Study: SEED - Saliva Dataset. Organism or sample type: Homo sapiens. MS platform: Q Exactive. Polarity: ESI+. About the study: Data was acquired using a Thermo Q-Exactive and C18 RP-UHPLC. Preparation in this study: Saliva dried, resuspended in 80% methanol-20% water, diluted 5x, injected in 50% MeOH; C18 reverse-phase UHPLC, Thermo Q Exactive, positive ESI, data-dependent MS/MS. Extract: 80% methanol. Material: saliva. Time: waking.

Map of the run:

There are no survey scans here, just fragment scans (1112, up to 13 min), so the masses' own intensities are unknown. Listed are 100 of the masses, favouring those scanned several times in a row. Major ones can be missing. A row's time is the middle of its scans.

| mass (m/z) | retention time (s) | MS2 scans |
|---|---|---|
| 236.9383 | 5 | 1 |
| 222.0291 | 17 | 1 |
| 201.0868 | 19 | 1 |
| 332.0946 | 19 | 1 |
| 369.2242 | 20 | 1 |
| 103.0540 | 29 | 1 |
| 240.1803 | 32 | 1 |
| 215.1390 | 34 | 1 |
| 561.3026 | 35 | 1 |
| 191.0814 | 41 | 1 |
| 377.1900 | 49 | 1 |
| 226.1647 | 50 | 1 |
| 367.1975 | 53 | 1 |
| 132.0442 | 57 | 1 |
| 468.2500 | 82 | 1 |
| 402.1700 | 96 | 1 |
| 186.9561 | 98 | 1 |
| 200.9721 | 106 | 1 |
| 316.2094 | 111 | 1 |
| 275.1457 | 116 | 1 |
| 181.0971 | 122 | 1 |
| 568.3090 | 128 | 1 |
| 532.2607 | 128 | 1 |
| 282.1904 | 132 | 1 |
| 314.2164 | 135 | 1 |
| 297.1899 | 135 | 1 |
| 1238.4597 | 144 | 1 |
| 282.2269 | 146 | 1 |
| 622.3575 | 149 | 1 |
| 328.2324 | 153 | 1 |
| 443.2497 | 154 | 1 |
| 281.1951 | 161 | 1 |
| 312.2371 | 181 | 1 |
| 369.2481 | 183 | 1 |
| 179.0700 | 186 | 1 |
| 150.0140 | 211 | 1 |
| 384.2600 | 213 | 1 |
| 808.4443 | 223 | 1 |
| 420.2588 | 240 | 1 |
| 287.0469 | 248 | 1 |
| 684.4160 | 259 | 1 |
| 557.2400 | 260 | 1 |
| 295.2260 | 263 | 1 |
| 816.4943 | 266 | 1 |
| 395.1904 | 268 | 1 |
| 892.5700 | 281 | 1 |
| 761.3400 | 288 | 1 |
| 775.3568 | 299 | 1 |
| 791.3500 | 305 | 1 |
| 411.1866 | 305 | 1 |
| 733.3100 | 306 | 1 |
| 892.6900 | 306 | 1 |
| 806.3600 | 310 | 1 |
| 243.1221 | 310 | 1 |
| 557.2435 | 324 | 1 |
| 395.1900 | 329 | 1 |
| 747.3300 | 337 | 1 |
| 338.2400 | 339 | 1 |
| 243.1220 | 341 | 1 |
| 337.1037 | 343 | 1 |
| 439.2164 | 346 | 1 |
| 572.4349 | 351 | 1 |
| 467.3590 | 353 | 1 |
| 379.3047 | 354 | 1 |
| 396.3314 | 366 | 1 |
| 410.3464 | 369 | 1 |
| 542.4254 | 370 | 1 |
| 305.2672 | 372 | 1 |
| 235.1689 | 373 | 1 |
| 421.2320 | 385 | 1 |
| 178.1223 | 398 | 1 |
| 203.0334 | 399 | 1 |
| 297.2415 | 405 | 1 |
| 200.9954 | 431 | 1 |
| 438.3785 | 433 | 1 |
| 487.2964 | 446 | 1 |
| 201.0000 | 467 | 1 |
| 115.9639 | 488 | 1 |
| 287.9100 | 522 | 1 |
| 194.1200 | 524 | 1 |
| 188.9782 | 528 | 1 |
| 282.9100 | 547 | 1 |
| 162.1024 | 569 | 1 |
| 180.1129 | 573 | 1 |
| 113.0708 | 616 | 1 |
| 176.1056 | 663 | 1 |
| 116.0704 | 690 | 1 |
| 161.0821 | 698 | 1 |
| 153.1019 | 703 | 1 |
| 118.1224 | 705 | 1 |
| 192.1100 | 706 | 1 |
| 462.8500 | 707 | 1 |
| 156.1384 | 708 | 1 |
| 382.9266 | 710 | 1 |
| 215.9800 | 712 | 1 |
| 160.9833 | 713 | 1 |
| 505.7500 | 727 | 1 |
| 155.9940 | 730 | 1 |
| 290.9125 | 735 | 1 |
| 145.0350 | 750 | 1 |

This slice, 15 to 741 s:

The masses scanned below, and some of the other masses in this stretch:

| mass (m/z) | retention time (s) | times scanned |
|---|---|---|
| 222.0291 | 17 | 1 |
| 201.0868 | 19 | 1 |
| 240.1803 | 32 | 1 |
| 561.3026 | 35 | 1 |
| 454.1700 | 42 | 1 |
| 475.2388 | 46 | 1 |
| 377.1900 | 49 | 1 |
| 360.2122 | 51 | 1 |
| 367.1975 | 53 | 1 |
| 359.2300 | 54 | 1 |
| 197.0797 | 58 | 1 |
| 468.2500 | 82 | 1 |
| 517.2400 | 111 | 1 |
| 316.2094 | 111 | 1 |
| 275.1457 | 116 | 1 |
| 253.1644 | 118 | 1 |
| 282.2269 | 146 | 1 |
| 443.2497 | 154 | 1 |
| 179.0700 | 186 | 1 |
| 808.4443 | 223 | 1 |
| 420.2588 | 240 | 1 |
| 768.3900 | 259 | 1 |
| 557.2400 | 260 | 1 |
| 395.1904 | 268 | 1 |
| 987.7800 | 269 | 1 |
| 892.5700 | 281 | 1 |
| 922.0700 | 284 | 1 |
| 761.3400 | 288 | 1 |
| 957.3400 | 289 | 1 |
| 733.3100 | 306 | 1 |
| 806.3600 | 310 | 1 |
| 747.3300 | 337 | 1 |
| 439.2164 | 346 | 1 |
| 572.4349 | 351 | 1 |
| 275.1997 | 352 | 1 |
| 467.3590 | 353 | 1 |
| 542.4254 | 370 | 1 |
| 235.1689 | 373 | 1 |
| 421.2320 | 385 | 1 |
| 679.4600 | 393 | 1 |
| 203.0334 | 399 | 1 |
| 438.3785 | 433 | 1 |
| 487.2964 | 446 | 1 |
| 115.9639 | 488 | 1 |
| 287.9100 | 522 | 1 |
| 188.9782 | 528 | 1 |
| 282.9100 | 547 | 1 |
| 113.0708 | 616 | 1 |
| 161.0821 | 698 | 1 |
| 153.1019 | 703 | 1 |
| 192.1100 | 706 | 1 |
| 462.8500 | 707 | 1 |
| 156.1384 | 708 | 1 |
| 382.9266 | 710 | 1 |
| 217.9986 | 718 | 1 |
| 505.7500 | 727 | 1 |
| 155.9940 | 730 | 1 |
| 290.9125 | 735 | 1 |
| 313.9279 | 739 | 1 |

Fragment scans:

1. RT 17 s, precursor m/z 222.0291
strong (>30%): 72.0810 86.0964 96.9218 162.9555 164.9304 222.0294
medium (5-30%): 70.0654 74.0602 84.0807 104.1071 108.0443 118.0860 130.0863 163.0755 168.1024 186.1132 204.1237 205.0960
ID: Tentative composition C5H14KNO4P+. Another ion of the same compound would help confirm this. (p = 0.90).
Fragment ions: m/z 222.0294 precursor; m/z 162.9555 C2H5KO4P+ (loss of C3H9N); m/z 104.1071 C5H14NO+ (loss of KO3P); m/z 86.0964 C5H12N+ (loss of H2KO4P); m/z 84.0807 C5H10N+; m/z 74.0602 C3H8NO+ (loss of C2H6KO3P); m/z 72.0810 C4H10N+ (loss of CH4KO4P); m/z 70.0654 C4H8N+

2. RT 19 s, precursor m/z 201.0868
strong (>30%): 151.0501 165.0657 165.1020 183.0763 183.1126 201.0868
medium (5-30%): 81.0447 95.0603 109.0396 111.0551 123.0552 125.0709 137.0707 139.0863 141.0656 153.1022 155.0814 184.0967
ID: Tentative composition C8H13N2O4+. The call may need more than this one scan. (p = 0.82).
Fragment ions: m/z 201.0868 precursor; m/z 183.0763 C8H11N2O3+ (loss of H2O); m/z 165.0657 C8H9N2O2+ (loss of 2 H2O); m/z 155.0814 C7H11N2O2+ (loss of CH2O2); m/z 151.0501 C7H7N2O2+; m/z 141.0656 C6H9N2O2+ (loss of C2H4O2); m/z 139.0863 C7H11N2O+ (loss of CH2O3); m/z 137.0707 C7H9N2O+ (loss of CH2O2 + H2O); m/z 125.0709 C6H9N2O+ (loss of C2H4O3); m/z 123.0552 C6H7N2O+ (loss of C2H6O3); m/z 111.0551 C5H7N2O+ (loss of C3H6O3); m/z 109.0396 C5H5N2O+ (loss of C3H8O3); m/z 95.0603 C5H7N2+ (loss of C3H6O4); m/z 81.0447 C4H5N2+ (loss of C4H8O4)
Possible structures for C8H12N2O4 [M+H]+ (probability): 34% O=C1C(CO)N=C(O)C2CC(O)CN12; 4% O=C1NC(CO)C(=O)N2CCOCC12; 3% O=C1NC(CO)C(=O)N2CCC(O)C12 (in silico); 59% none of these

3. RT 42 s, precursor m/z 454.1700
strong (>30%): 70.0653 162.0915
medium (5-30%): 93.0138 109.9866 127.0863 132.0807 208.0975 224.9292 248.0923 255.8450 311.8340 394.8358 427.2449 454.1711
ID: Fragments with one fitting formula: 132.0807 C9H10N+, 70.0653 C4H8N+. Commonly read as 70.0653 (proline immonium), though other structures fit. No confident formula. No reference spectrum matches.

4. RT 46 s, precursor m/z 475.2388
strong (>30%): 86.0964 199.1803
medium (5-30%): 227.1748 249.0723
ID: Tentative composition C20H35N4O9+. This scan alone may not settle the call. (p = 0.68).
Fragment ions: m/z 249.0723 C8H13N2O7+; m/z 227.1748 C12H23N2O2+; m/z 199.1803 C11H23N2O+; m/z 86.0964 C5H12N+

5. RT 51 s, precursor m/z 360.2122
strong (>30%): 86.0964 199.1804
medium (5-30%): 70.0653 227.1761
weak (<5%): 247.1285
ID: Likely formula C16H29N3O6 ([M+H]+, ion C16H30N3O6+). (p = 0.98).
Fragment ions: m/z 227.1761 C12H23N2O2+ (loss of C4H7NO4); m/z 199.1804 C11H23N2O+ (loss of C5H7NO5); m/z 86.0964 C5H12N+; m/z 70.0653 C4H8N+
Possible structures for C16H29N3O6 [M+H]+ (probability): 11% Ile-Ile-Asp, CCC(C)C(N)C(=O)NC(C(=O)NC(CC(=O)O)C(=O)O)C(C)CC; 9% Ile-Leu-Asp, CCC(C)C(N)C(=O)NC(CC(C)C)C(=O)NC(CC(=O)O)C(=O)O; 8% Leu-Ile-Asp, CCC(C)C(NC(=O)C(N)CC(C)C)C(=O)NC(CC(=O)O)C(=O)O; 6% Leu-Leu-Asp, CC(C)CC(N)C(=O)NC(CC(C)C)C(=O)NC(CC(=O)O)C(=O)O; 66% none of these

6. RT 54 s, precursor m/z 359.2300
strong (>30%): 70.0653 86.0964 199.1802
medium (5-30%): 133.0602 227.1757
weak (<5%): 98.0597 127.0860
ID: Tentatively Ile-Leu-Asn, CCC(C)C(N)C(=O)NC(CC(C)C)C(=O)NC(CC(N)=O)C(=O)O or a related isomer (C16H30N4O5, [M+H]+). (p = 0.51). Class: Polypeptides.
Fragment ions: m/z 227.1757 C12H23N2O2+ (loss of C4H8N2O3); m/z 199.1802 C11H23N2O+ (loss of C5H8N2O4); m/z 133.0602 C4H9N2O3+; m/z 98.0597 C5H8NO+; m/z 86.0964 C5H12N+; m/z 70.0653 C4H8N+
Possible structures for C16H30N4O5 [M+H]+ (probability): 11% Ile-Leu-Asn, CCC(C)C(N)C(=O)NC(CC(C)C)C(=O)NC(CC(N)=O)C(=O)O; 6% Leu-Leu-Asn, CC(C)CC(N)C(=O)NC(CC(C)C)C(=O)NC(CC(N)=O)C(=O)O; 5% Leu-Ile-Asn, CCC(C)C(NC(=O)C(N)CC(C)C)C(=O)NC(CC(N)=O)C(=O)O; 5% Ile-Ile-Asn, CCC(C)C(N)C(=O)NC(C(=O)NC(CC(N)=O)C(=O)O)C(C)CC; 73% none of these

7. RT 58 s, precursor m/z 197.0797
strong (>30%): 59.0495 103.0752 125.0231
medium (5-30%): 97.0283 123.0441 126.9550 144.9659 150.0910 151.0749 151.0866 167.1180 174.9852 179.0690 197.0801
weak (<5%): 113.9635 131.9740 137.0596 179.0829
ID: Tentative composition C10H13O4+. (p = 0.82).
Fragment ions: m/z 197.0801 precursor; m/z 151.0749 C9H11O2+ (loss of CH2O2); m/z 137.0596 C8H9O2+ (loss of C2H4O2); m/z 125.0231 C6H5O3+ (loss of C4H8O); m/z 123.0441 C7H7O2+ (loss of C3H6O2); m/z 97.0283 C5H5O2+ (loss of C5H8O2); m/z 59.0495 C3H7O+ (loss of C7H6O3)

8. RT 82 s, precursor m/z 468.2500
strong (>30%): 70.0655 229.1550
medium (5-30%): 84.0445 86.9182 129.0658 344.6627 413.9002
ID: Fragments with one fitting formula: 129.0658 C5H9N2O2+, 84.0445 C4H6NO+, 70.0655 C4H8N+. Commonly read as 70.0655 (proline immonium), though other structures fit. Ranked ion formulas (unconfirmed): C26H34N3O5+ 0.08. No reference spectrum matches.

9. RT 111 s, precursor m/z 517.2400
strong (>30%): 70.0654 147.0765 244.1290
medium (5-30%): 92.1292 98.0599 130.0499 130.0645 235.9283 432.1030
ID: Tentative composition C24H33N6O7+. (p = 0.81).
Fragment ions: m/z 244.1290 C10H18N3O4+; m/z 147.0765 C5H11N2O3+; m/z 130.0645 C9H8N+; m/z 130.0499 C5H8NO3+; m/z 98.0599 C5H8NO+; m/z 70.0654 C4H8N+
Possible structures for C24H32N6O7 [M+H]+ (probability): 11% NC(=O)CCC(NC(=O)C1CCCN1C(=O)C(Cc1c[nH]c2ccccc12)NC(=O)C(N)CO)C(=O)O (in silico); 4% NC(=O)CCC(NC(=O)C1CCCN1C(=O)C(CO)NC(=O)C(N)Cc1c[nH]c2ccccc12)C(=O)O (in silico); 85% none of these

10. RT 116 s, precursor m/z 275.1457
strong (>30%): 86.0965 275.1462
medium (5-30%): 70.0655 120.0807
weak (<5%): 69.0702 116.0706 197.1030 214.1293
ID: Fragments with one fitting formula: 70.0655 C4H8N+, 69.0702 C5H9+. Commonly read as 70.0655 (proline immonium), though other structures fit. No confident formula. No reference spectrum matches.

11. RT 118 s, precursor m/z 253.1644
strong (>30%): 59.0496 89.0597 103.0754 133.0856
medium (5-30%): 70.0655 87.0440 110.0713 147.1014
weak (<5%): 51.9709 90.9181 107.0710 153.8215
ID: Putatively 2,5,8,11,14-Pentaoxahexadecan-16-ol (C11H24O6, [M+H]+): COCCOCCOCCOCCOCCO. Class: Organooxygen compounds.
Fragment ions: m/z 147.1014 C7H15O3+ (*CCOCCOCCOC); m/z 133.0856 C6H13O3+ (loss of C5H12O3); m/z 103.0754 C5H11O2+ (*CCOCCOC); m/z 89.0597 C4H9O2+ (loss of C7H16O4); m/z 87.0440 C4H7O2+; m/z 59.0496 C3H7O+ (loss of C8H18O5)

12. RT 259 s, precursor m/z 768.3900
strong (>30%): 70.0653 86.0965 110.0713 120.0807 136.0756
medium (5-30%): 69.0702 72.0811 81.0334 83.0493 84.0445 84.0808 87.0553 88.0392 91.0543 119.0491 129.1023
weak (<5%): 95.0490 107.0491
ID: Fragments with one fitting formula: 136.0756 C8H10NO+, 129.1023 C6H13N2O+, 120.0807 C8H10N+, 91.0543 C7H7+, 88.0392 C3H6NO2+, 87.0553 C3H7N2O+, 86.0965 C5H12N+, 84.0808 C5H10N+, 84.0445 C4H6NO+, 83.0493 C5H7O+, 81.0334 C5H5O+, 72.0811 C4H10N+, 70.0653 C4H8N+, 69.0702 C5H9+. Commonly read as 136.0756 (tyrosine immonium), 120.0807 (phenylalanine immonium), 86.0965 (leucine or isoleucine immonium), though other structures fit. No confident formula. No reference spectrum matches.

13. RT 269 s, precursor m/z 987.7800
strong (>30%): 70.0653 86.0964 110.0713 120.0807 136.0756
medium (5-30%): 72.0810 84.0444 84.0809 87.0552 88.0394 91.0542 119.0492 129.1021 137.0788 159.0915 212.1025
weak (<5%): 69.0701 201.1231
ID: Fragments with one fitting formula: 159.0915 C10H11N2+, 136.0756 C8H10NO+, 120.0807 C8H10N+, 91.0542 C7H7+, 88.0394 C3H6NO2+, 87.0552 C3H7N2O+, 86.0964 C5H12N+, 84.0809 C5H10N+, 84.0444 C4H6NO+, 72.0810 C4H10N+, 70.0653 C4H8N+. Commonly read as 136.0756 (tyrosine immonium), 120.0807 (phenylalanine immonium), 86.0964 (leucine or isoleucine immonium), though other structures fit. No confident formula. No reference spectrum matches.

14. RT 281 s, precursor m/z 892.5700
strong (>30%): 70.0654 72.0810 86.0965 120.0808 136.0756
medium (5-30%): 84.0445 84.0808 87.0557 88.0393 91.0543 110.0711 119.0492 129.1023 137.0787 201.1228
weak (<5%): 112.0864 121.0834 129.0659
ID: Fragments with one fitting formula: 136.0756 C8H10NO+, 129.1023 C6H13N2O+, 120.0808 C8H10N+, 110.0711 C5H8N3+, 91.0543 C7H7+, 88.0393 C3H6NO2+, 87.0557 C3H7N2O+, 86.0965 C5H12N+, 84.0808 C5H10N+, 84.0445 C4H6NO+, 72.0810 C4H10N+, 70.0654 C4H8N+. Commonly read as 136.0756 (tyrosine immonium), 120.0808 (phenylalanine immonium), 110.0711 (histidine immonium), though other structures fit. No confident formula. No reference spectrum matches.

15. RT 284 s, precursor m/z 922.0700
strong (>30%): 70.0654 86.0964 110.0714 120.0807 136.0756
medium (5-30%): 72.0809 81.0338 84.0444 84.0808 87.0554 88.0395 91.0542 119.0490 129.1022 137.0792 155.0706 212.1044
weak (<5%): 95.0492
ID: Fragments with one fitting formula: 155.0706 C8H11O3+, 136.0756 C8H10NO+, 129.1022 C6H13N2O+, 120.0807 C8H10N+, 91.0542 C7H7+, 88.0395 C3H6NO2+, 87.0554 C3H7N2O+, 86.0964 C5H12N+, 84.0808 C5H10N+, 84.0444 C4H6NO+, 81.0338 C5H5O+, 72.0809 C4H10N+, 70.0654 C4H8N+. Commonly read as 136.0756 (tyrosine immonium), 120.0807 (phenylalanine immonium), 86.0964 (leucine or isoleucine immonium), though other structures fit. No confident formula. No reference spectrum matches.

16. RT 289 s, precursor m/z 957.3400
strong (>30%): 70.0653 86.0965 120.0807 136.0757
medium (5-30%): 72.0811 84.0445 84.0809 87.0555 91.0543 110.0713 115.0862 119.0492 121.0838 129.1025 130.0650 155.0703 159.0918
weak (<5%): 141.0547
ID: Fragments with one fitting formula: 159.0918 C10H11N2+, 155.0703 C8H11O3+, 136.0757 C8H10NO+, 130.0650 C9H8N+, 129.1025 C6H13N2O+, 120.0807 C8H10N+, 115.0862 C5H11N2O+, 110.0713 C5H8N3+, 91.0543 C7H7+, 87.0555 C3H7N2O+, 86.0965 C5H12N+, 84.0809 C5H10N+, 84.0445 C4H6NO+, 72.0811 C4H10N+, 70.0653 C4H8N+. Commonly read as 136.0757 (tyrosine immonium), 120.0807 (phenylalanine immonium), 110.0713 (histidine immonium), though other structures fit. No confident formula. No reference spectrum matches.

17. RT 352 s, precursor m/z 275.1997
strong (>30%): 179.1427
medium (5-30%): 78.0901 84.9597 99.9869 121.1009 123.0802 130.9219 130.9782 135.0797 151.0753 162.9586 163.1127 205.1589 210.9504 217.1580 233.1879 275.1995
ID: Tentative composition C18H27O2+. (p = 0.75).
Fragment ions: m/z 275.1995 precursor; m/z 217.1580 C15H21O+ (loss of C3H6O); m/z 205.1589 C14H21O+ (loss of C4H6O); m/z 179.1427 C12H19O+ (loss of C6H8O); m/z 151.0753 C9H11O2+ (loss of C9H16); m/z 135.0797 C9H11O+ (loss of C9H16O); m/z 123.0802 C8H11O+ (loss of C10H16O); m/z 121.1009 C9H13+ (loss of C9H14O2)

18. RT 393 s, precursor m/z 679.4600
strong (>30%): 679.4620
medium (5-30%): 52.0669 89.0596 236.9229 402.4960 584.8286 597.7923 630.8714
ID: Ion formula C33H68NaO12+; adduct and structure open. Another ion of the same compound would help confirm this.

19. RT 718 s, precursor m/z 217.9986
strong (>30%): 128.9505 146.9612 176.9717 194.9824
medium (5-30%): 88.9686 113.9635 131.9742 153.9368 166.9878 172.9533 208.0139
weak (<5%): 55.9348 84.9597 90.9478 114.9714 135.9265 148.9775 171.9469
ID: Reads as inorganic or metal-containing ion. (p = 0.80)

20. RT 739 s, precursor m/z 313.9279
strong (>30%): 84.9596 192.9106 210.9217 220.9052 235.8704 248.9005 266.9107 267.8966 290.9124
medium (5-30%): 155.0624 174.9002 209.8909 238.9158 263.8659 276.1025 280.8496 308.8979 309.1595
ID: Reads as inorganic or metal-containing ion. (p = 0.80)

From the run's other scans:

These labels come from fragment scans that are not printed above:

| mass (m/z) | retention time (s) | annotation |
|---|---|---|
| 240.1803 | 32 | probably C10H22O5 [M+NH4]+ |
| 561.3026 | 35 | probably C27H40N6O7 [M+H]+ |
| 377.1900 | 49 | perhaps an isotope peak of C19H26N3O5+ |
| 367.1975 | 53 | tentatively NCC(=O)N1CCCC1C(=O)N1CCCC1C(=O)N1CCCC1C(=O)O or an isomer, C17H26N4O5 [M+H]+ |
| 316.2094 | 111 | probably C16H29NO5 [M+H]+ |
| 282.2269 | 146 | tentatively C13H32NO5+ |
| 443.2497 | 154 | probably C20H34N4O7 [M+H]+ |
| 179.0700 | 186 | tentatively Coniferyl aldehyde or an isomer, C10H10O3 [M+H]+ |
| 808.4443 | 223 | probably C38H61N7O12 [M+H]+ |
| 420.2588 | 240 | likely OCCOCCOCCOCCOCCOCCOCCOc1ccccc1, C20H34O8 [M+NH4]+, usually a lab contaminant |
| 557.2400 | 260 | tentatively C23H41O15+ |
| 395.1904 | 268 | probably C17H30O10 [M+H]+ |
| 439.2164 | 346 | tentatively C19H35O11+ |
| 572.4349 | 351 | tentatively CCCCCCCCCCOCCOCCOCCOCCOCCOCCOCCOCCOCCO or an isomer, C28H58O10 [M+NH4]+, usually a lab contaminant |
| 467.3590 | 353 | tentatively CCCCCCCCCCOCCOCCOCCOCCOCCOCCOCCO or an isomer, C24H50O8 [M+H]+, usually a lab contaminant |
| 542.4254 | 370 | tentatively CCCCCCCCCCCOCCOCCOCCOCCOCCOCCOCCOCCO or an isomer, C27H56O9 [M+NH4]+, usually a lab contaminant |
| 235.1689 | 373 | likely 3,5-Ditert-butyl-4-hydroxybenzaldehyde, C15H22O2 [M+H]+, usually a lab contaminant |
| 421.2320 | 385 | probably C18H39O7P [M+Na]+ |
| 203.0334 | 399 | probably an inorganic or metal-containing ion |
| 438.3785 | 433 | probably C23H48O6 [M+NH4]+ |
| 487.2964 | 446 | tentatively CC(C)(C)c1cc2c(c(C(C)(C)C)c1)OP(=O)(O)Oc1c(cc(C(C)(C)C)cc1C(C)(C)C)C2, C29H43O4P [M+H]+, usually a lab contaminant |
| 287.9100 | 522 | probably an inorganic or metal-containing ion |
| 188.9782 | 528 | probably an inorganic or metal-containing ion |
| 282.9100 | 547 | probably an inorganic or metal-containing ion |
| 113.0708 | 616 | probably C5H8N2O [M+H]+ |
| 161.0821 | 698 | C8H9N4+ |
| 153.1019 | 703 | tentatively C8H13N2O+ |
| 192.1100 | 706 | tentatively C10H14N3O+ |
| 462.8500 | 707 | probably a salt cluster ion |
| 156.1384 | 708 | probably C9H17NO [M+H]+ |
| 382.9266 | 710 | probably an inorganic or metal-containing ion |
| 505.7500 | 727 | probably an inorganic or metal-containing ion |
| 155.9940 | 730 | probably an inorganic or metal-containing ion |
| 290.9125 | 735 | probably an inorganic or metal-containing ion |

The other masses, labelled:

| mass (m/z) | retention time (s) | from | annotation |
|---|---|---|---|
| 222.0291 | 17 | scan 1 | tentatively C5H14KNO4P+ |
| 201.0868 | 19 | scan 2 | tentatively C8H13N2O4+ |
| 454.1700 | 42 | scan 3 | no label |
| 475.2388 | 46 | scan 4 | tentatively C20H35N4O9+ |
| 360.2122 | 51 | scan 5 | probably C16H29N3O6 [M+H]+ |
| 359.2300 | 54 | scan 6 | tentatively Ile-Leu-Asn or an isomer, C16H30N4O5 [M+H]+ |
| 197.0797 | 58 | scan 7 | tentatively C10H13O4+ |
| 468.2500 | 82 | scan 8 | no label |
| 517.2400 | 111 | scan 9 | tentatively C24H33N6O7+ |
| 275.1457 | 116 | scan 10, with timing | probably [M+Na]+ of the molecule that gives 253.1644 (putatively 2,5,8,11,14-Pentaoxahexadecan-16-ol), usually a lab contaminant |
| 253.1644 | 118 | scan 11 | putatively 2,5,8,11,14-Pentaoxahexadecan-16-ol, C11H24O6 [M+H]+, usually a lab contaminant |
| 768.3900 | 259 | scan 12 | no label |
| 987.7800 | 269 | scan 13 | no label |
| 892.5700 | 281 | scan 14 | no label |
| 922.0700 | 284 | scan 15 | no label |
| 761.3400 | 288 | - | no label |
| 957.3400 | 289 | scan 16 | no label |
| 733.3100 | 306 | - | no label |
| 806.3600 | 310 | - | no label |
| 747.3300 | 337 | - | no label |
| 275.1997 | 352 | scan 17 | tentatively C18H27O2+ |
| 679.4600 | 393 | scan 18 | probably C33H68NaO12+ |
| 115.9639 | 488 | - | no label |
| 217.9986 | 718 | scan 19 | probably an inorganic or metal-containing ion |
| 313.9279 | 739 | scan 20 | probably an inorganic or metal-containing ion |

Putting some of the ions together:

- At 118 s, 2 masses probably come from one molecule, putatively 2,5,8,11,14-Pentaoxahexadecan-16-ol (C11H24O6), usually a lab contaminant: 253.1644 [M+H]+ and 275.1457 [M+Na]+.